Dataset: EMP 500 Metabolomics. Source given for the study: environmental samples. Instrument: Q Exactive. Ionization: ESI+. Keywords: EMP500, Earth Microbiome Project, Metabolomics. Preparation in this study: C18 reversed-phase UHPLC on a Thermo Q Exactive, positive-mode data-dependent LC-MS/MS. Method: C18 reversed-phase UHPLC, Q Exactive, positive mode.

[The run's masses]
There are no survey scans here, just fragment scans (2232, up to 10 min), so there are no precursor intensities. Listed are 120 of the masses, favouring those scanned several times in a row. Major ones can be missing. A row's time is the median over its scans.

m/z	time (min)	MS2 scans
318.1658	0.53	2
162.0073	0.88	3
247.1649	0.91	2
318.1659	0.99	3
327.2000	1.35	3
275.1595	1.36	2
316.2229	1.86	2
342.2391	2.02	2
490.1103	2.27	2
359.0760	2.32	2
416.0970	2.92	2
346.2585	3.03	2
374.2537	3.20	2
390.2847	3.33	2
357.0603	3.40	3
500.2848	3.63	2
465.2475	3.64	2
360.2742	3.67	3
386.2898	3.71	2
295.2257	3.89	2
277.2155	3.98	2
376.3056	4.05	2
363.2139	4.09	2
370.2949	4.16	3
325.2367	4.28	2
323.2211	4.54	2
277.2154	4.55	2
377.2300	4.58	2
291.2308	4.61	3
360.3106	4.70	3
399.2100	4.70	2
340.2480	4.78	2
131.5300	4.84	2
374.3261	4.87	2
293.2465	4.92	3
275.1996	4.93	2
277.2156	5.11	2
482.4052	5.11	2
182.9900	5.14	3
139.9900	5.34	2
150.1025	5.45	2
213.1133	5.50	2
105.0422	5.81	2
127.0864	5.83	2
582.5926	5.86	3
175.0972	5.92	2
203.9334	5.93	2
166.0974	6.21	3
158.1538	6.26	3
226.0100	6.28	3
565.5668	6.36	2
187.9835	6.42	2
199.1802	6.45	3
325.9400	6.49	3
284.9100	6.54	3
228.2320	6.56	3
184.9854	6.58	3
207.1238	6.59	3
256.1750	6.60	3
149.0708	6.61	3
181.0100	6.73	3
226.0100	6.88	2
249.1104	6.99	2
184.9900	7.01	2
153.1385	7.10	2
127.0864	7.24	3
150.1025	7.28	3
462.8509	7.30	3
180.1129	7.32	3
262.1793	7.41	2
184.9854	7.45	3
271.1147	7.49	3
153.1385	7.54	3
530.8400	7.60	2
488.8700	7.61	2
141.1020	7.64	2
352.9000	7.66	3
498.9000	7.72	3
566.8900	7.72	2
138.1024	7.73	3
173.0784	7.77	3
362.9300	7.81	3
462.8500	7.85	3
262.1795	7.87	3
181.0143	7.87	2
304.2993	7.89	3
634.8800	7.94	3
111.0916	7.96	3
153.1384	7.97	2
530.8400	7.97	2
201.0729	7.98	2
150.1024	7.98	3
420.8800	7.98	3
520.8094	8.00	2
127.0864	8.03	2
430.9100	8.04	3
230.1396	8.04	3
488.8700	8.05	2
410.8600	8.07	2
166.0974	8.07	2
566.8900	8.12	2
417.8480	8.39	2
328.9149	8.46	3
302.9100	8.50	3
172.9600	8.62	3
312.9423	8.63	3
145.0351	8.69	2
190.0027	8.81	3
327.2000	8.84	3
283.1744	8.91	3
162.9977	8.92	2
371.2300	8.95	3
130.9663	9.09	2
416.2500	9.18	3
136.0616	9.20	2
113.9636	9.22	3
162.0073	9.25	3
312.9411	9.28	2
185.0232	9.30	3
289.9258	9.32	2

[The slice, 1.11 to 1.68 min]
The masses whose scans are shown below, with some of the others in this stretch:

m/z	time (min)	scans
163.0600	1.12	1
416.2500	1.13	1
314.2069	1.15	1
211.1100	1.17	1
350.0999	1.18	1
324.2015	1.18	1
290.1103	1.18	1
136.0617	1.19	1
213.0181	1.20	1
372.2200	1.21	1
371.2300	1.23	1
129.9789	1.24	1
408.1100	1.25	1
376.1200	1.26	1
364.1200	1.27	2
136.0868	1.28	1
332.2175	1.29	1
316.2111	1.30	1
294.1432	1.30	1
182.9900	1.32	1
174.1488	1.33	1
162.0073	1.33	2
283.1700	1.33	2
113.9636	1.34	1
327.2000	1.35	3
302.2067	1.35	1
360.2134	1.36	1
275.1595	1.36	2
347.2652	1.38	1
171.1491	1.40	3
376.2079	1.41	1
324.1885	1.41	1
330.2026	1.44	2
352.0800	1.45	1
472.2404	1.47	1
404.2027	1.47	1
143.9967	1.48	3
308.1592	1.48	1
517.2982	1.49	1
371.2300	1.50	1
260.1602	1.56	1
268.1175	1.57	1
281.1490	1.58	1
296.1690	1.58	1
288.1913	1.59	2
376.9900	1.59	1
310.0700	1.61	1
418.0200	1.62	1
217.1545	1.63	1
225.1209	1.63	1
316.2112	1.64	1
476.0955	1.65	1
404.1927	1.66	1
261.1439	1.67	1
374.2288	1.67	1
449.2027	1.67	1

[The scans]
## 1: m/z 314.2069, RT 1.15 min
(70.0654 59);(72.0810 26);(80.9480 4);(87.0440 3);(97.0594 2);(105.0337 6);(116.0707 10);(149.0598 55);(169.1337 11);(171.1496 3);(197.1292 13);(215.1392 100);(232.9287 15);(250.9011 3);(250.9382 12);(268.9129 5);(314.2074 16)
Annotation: Ion C15H28N3O4+, likely [M+H]+ of C15H27N3O4; structure open.
Candidates for C15H27N3O4 [M+H]+, with the chance of each: Val-Val-Pro, CC(C)C(N)C(=O)NC(C(=O)N1CCCC1C(=O)O)C(C)C (0.19); Val-Pro-Val, CC(C)C(N)C(=O)N1CCCC1C(=O)NC(C(=O)O)C(C)C (0.14); Pro-Val-Val, CC(C)C(NC(=O)C(NC(=O)C1CCCN1)C(C)C)C(=O)O (0.05); none of these (0.62)
Assigned peaks: 314.2074 C15H28N3O4+ (precursor); 215.1392 C10H19N2O3+ (loss of C5H9NO); 197.1292 C10H17N2O2+; 169.1337 C9H17N2O+; 149.0598 C9H9O2+; 116.0707 C5H10NO2+; 105.0337 C7H5O+; 72.0810 C4H10N+; 70.0654 C4H8N+

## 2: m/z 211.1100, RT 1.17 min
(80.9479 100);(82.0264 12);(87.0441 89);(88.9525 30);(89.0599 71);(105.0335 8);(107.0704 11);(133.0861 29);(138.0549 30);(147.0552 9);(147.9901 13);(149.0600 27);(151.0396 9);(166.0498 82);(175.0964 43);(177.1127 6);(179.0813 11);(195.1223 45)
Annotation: Low-mass fragments fit 107.0704 C4H11O3+, 89.0599 C4H9O2+. Possible markers: 89.0599 (polyethylene glycol unit).

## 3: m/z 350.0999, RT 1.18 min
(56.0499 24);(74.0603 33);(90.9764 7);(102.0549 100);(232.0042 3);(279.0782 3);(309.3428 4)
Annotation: Tentative formulas, best first: C12H20N3O7S+, score 0.11. Low-mass fragments fit 102.0549 C4H8NO2+, 74.0603 C3H8NO+, 56.0499 C3H6N+.

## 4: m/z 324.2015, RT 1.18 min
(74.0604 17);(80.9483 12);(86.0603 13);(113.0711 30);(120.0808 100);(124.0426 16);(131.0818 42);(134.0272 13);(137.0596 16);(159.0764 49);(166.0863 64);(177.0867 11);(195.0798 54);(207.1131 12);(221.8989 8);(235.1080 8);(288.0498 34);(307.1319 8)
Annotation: The ion is C14H30NO7+. A better scan would help confirm this. Much of the strong signal is not assigned to this ion.

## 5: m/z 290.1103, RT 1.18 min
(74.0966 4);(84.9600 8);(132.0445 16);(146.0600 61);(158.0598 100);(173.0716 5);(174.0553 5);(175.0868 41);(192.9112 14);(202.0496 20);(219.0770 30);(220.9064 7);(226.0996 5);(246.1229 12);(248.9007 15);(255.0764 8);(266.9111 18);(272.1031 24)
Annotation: The ion is C14H16N3O4+.
Assigned peaks: 272.1031 C14H14N3O3+ (loss of H2O); 255.0764 C14H11N2O3+ (loss of H2O + NH3); 246.1229 C13H16N3O2+ (loss of CO2); 219.0770 C11H11N2O3+ (loss of C3H5NO); 202.0496 C11H8NO3+ (loss of C3H8N2O); 175.0868 C10H11N2O+; 174.0553 C10H8NO2+; 173.0716 C10H9N2O+; 158.0598 C10H8NO+; 146.0600 C9H8NO+; 132.0445 C8H6NO+

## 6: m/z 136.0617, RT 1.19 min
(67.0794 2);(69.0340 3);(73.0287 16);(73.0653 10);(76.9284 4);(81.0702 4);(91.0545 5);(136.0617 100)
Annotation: Best ion formula, uncertain: C5H6N5+.

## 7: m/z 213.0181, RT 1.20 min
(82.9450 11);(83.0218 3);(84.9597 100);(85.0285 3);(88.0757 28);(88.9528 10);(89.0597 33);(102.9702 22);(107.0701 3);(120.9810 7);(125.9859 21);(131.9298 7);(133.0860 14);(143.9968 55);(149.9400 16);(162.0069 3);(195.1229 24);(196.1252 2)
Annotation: Best ion formula, uncertain: C7H10NaO4S+. This ion alone may not settle the call. Much of the strong signal is not assigned to this ion.

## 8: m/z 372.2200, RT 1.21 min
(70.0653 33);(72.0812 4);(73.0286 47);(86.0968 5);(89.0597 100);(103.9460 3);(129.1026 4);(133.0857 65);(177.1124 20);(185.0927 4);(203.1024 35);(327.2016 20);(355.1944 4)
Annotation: The ion is C15H34NO9+. Likely class: Carboxylic acids and derivatives.
Assigned peaks: 327.2016 C14H31O8+ (loss of CH3NO); 177.1124 C8H17O4+; 133.0857 C6H13O3+; 89.0597 C4H9O2+; 73.0286 C3H5O2+

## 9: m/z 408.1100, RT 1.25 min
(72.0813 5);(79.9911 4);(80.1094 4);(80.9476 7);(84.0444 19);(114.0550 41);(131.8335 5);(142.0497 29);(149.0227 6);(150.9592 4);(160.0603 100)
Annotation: Tentative formulas, best first: C19H22NO7S+, score 0.46. Low-mass fragments fit 142.0497 C6H8NO3+, 114.0550 C5H8NO2+, 84.0444 C4H6NO+, 72.0813 C4H10N+. Possible markers: 84.0444 (glutamate or glutamine fragment).

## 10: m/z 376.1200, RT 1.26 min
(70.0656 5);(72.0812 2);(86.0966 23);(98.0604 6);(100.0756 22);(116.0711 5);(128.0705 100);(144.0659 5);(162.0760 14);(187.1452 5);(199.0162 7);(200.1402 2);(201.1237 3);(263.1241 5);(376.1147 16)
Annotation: Low-mass fragments fit 116.0711 C5H10NO2+, 98.0604 C5H8NO+, 86.0966 C5H12N+. Possible markers: 86.0966 (leucine or isoleucine immonium).

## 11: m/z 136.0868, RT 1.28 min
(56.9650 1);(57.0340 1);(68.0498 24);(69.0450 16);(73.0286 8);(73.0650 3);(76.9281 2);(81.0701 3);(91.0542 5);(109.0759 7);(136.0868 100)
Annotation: Ion C7H10N3+, likely [M+H]+ of C7H9N3; structure open.
Assigned peaks: 136.0868 C7H10N3+ (precursor); 109.0759 C6H9N2+ (loss of HCN); 81.0701 C6H9+ (loss of CHN3); 69.0450 C3H5N2+ (loss of C4H5N); 68.0498 C4H6N+ (loss of C3H4N2)

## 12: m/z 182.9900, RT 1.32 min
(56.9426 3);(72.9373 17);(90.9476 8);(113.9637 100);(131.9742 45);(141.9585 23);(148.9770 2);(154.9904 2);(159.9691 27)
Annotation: Reads as inorganic or metal-containing ion.

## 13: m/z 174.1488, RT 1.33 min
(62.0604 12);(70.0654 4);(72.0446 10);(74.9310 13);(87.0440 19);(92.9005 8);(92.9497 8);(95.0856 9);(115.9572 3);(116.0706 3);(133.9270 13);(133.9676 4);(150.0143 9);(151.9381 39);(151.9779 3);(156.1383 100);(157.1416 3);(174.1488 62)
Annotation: Ion C9H20NO2+, likely [M+H]+ of C9H19NO2; structure open.
Assigned peaks: 174.1488 C9H20NO2+ (precursor); 156.1383 C9H18NO+ (loss of H2O); 95.0856 C7H11+; 87.0440 C4H7O2+ (loss of C5H13N); 72.0446 C3H6NO+; 62.0604 C2H8NO+

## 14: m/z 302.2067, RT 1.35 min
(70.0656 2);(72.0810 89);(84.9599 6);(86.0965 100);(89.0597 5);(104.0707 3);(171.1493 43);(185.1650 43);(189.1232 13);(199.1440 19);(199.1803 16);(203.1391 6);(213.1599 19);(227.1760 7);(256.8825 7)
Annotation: The ion is C14H28N3O4+.
Assigned peaks: 227.1760 C12H23N2O2+ (loss of C2H5NO2); 213.1599 C11H21N2O2+ (loss of C3H7NO2); 203.1391 C9H19N2O3+ (loss of C5H9NO); 199.1803 C11H23N2O+; 199.1440 C10H19N2O2+; 189.1232 C8H17N2O3+; 185.1650 C10H21N2O+; 171.1493 C9H19N2O+; 86.0965 C5H12N+; 72.0810 C4H10N+

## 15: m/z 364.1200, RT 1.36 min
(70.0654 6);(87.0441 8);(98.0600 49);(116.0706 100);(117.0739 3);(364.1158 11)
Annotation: Tentative formulas, best first: C18H22NO5S+, score 0.67; C12H23NNaO10+, score 0.24. If right, neutral C18H21NO5S, [M+H]+. Under C18H22NO5S+: fragments: 116.0706 C5H10NO2+, 98.0600 C5H8NO+, 87.0441 C4H7O2+, 70.0654 C4H8N+.

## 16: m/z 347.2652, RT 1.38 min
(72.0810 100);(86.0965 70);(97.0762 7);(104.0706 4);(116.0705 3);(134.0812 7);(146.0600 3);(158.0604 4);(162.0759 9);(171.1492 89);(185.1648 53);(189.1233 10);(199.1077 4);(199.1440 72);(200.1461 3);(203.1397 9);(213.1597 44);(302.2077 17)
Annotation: Best ion formula, uncertain: C16H35N4O4+.
Candidates for C16H31N3O4 [M+NH4]+, with the chance of each: Val-Val-Ile, CCC(C)C(NC(=O)C(NC(=O)C(N)C(C)C)C(C)C)C(=O)O (0.20); Ile-Val-Val, CCC(C)C(N)C(=O)NC(C(=O)NC(C(=O)O)C(C)C)C(C)C (0.05); Val-Ile-Val, CCC(C)C(NC(=O)C(N)C(C)C)C(=O)NC(C(=O)O)C(C)C (0.04); none of these (0.71)
Assigned peaks: 302.2077 C14H28N3O4+ (loss of C2H7N); 213.1597 C11H21N2O2+; 203.1397 C9H19N2O3+; 199.1440 C10H19N2O2+; 189.1233 C8H17N2O3+; 185.1648 C10H21N2O+; 171.1492 C9H19N2O+; 162.0759 C6H12NO4+; 158.0604 C10H8NO+; 134.0812 C5H12NO3+; 104.0706 C4H10NO2+; 97.0762 C5H9N2+; 86.0965 C5H12N+; 72.0810 C4H10N+

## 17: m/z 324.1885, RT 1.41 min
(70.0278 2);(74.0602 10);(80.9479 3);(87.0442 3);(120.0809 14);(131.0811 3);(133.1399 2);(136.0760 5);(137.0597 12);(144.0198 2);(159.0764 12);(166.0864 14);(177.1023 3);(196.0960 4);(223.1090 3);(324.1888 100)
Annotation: Ion C14H27N3NaO4+, likely [M+Na]+ of C14H27N3O4; structure open. This ion alone may not settle the call.
Assigned peaks: 324.1888 C14H27N3NaO4+ (precursor); 223.1090 C11H15N2O3+; 196.0960 C10H14NO3+; 177.1023 C10H13N2O+; 166.0864 C9H12NO2+; 159.0764 C6H11N2O3+; 137.0597 C8H9O2+; 136.0760 C8H10NO+; 131.0811 C5H11N2O2+; 120.0809 C8H10N+; 87.0442 C4H7O2+; 74.0602 C3H8NO+; 70.0278 C3H4NO+

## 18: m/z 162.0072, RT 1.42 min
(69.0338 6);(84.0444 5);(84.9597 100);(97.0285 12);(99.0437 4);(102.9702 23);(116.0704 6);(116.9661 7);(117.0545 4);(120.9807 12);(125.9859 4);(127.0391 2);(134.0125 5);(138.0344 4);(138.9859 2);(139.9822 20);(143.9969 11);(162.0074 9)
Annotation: Reads as metal adduct ion.

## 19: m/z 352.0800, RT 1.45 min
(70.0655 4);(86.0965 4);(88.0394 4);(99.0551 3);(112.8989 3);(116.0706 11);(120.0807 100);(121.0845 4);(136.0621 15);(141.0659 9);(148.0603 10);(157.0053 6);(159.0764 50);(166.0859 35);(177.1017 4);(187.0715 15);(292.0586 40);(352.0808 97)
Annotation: Tentative formulas, best first: C11H18N3O8S+, score 0.21. Precursor loses C2H4O2 to 292.0586. Low-mass fragments fit 120.0807 C8H10N+, 116.0706 C5H10NO2+. Possible markers: 120.0807 (phenylalanine immonium).

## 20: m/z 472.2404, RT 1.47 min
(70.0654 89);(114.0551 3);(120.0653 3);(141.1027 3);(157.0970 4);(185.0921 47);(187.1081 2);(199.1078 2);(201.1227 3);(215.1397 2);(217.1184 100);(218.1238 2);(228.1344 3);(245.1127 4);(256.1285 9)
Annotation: Best ion formula, uncertain: C20H34N5O8+. A better scan would help confirm this.
Assigned peaks: 256.1285 C11H18N3O4+; 245.1127 C10H17N2O5+; 217.1184 C9H17N2O4+; 185.0921 C8H13N2O3+; 70.0654 C4H8N+

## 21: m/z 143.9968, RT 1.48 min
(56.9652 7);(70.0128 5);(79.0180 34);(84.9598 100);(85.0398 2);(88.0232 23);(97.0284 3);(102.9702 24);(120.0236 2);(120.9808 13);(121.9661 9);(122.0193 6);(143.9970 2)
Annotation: Reads as inorganic or metal-containing ion. A better scan would help confirm this.

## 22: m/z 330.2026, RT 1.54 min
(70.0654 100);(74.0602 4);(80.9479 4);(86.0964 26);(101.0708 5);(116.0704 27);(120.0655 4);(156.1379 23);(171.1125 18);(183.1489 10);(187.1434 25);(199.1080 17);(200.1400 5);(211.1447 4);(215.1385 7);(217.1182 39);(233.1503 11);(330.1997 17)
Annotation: [M+H]+ of C15H27N3O5; a weak lead is Ile-Pro-Thr, CCC(C)C(N)C(=O)N1CCCC1C(=O)NC(C(=O)O)C(C)O or something close to it. Likely class: Carboxylic acids and derivatives.
Assigned peaks: 330.1997 C15H28N3O5+ (precursor); 233.1503 C10H21N2O4+ (loss of C5H7NO); 217.1182 C9H17N2O4+; 215.1385 C10H19N2O3+; 200.1400 C9H18N3O2+; 199.1080 C9H15N2O3+; 187.1434 C9H19N2O2+; 183.1489 C10H19N2O+; 171.1125 C8H15N2O2+; 156.1379 C9H18NO+; 120.0655 C4H10NO3+; 116.0704 C5H10NO2+; 101.0708 C4H9N2O+; 86.0964 C5H12N+; 74.0602 C3H8NO+; 70.0654 C4H8N+

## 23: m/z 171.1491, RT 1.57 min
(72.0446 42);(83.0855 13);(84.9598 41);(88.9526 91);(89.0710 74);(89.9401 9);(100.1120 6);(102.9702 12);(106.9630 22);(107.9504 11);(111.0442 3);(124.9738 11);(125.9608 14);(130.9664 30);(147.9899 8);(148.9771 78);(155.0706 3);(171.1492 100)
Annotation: Ion C9H19N2O+, likely [M+H]+ of C9H18N2O; structure open. Much of the strong signal is not assigned to this ion.

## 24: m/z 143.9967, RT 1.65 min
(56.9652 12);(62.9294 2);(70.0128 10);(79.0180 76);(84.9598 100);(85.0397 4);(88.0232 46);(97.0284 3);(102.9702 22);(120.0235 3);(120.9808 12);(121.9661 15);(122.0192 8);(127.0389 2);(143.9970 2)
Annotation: Reads as inorganic or metal-containing ion. A better scan would help confirm this.

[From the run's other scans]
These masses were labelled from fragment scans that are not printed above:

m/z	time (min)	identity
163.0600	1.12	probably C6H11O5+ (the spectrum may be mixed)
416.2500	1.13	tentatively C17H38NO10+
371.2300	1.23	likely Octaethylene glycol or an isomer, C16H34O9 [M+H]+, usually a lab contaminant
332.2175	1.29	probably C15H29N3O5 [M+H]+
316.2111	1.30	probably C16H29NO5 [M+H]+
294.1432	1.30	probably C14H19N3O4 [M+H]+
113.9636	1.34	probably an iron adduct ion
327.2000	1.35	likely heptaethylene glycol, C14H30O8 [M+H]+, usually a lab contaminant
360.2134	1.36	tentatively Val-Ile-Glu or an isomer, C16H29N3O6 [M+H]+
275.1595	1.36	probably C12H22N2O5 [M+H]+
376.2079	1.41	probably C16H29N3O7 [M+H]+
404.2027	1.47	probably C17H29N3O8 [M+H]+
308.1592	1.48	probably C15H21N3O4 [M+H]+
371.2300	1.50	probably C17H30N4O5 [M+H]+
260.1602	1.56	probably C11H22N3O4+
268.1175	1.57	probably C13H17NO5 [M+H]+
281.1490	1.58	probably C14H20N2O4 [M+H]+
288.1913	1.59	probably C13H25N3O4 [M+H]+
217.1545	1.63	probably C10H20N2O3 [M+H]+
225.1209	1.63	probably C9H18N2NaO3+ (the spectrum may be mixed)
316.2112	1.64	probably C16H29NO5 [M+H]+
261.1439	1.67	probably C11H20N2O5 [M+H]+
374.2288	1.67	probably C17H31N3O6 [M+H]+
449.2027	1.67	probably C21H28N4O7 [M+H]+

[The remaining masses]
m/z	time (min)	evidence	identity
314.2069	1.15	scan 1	probably C15H27N3O4 [M+H]+
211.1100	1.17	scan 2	unassigned
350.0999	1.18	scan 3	unassigned
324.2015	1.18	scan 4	probably C14H30NO7+ (the spectrum may be mixed)
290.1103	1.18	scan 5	C14H16N3O4+
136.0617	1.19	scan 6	tentatively C5H6N5+
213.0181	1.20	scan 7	tentatively C7H10NaO4S+ (the spectrum may be mixed)
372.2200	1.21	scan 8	C15H34NO9+
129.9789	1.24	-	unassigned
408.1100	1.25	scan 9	unassigned
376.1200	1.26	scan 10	unassigned
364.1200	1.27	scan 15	unassigned
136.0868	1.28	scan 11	probably C7H9N3 [M+H]+
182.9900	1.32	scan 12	probably an inorganic or metal-containing ion
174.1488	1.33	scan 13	probably C9H19NO2 [M+H]+
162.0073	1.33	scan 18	probably a metal adduct ion
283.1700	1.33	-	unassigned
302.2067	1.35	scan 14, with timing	probably [M+H]+ of the molecule that gives 324.1885 (C14H27N3O4)
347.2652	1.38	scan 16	tentatively C16H35N4O4+
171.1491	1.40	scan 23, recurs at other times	probably C9H18N2O [M+H]+ (the spectrum may be mixed) (perhaps background, or a peak's tail)
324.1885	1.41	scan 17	probably C14H27N3O4 [M+Na]+
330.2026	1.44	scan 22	tentatively Ile-Pro-Thr or an isomer, C15H27N3O5 [M+H]+
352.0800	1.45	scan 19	unassigned
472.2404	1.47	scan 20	tentatively C20H34N5O8+
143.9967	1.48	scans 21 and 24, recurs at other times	probably an inorganic or metal-containing ion (perhaps background, or a peak's tail)
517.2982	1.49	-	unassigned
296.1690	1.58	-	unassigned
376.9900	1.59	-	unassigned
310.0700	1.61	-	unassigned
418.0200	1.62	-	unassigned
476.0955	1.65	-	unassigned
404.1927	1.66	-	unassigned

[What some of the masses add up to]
- At 1.41 min, 2 masses probably come from one molecule, C14H27N3O4: 324.1885 [M+Na]+ and 302.2067 [M+H]+.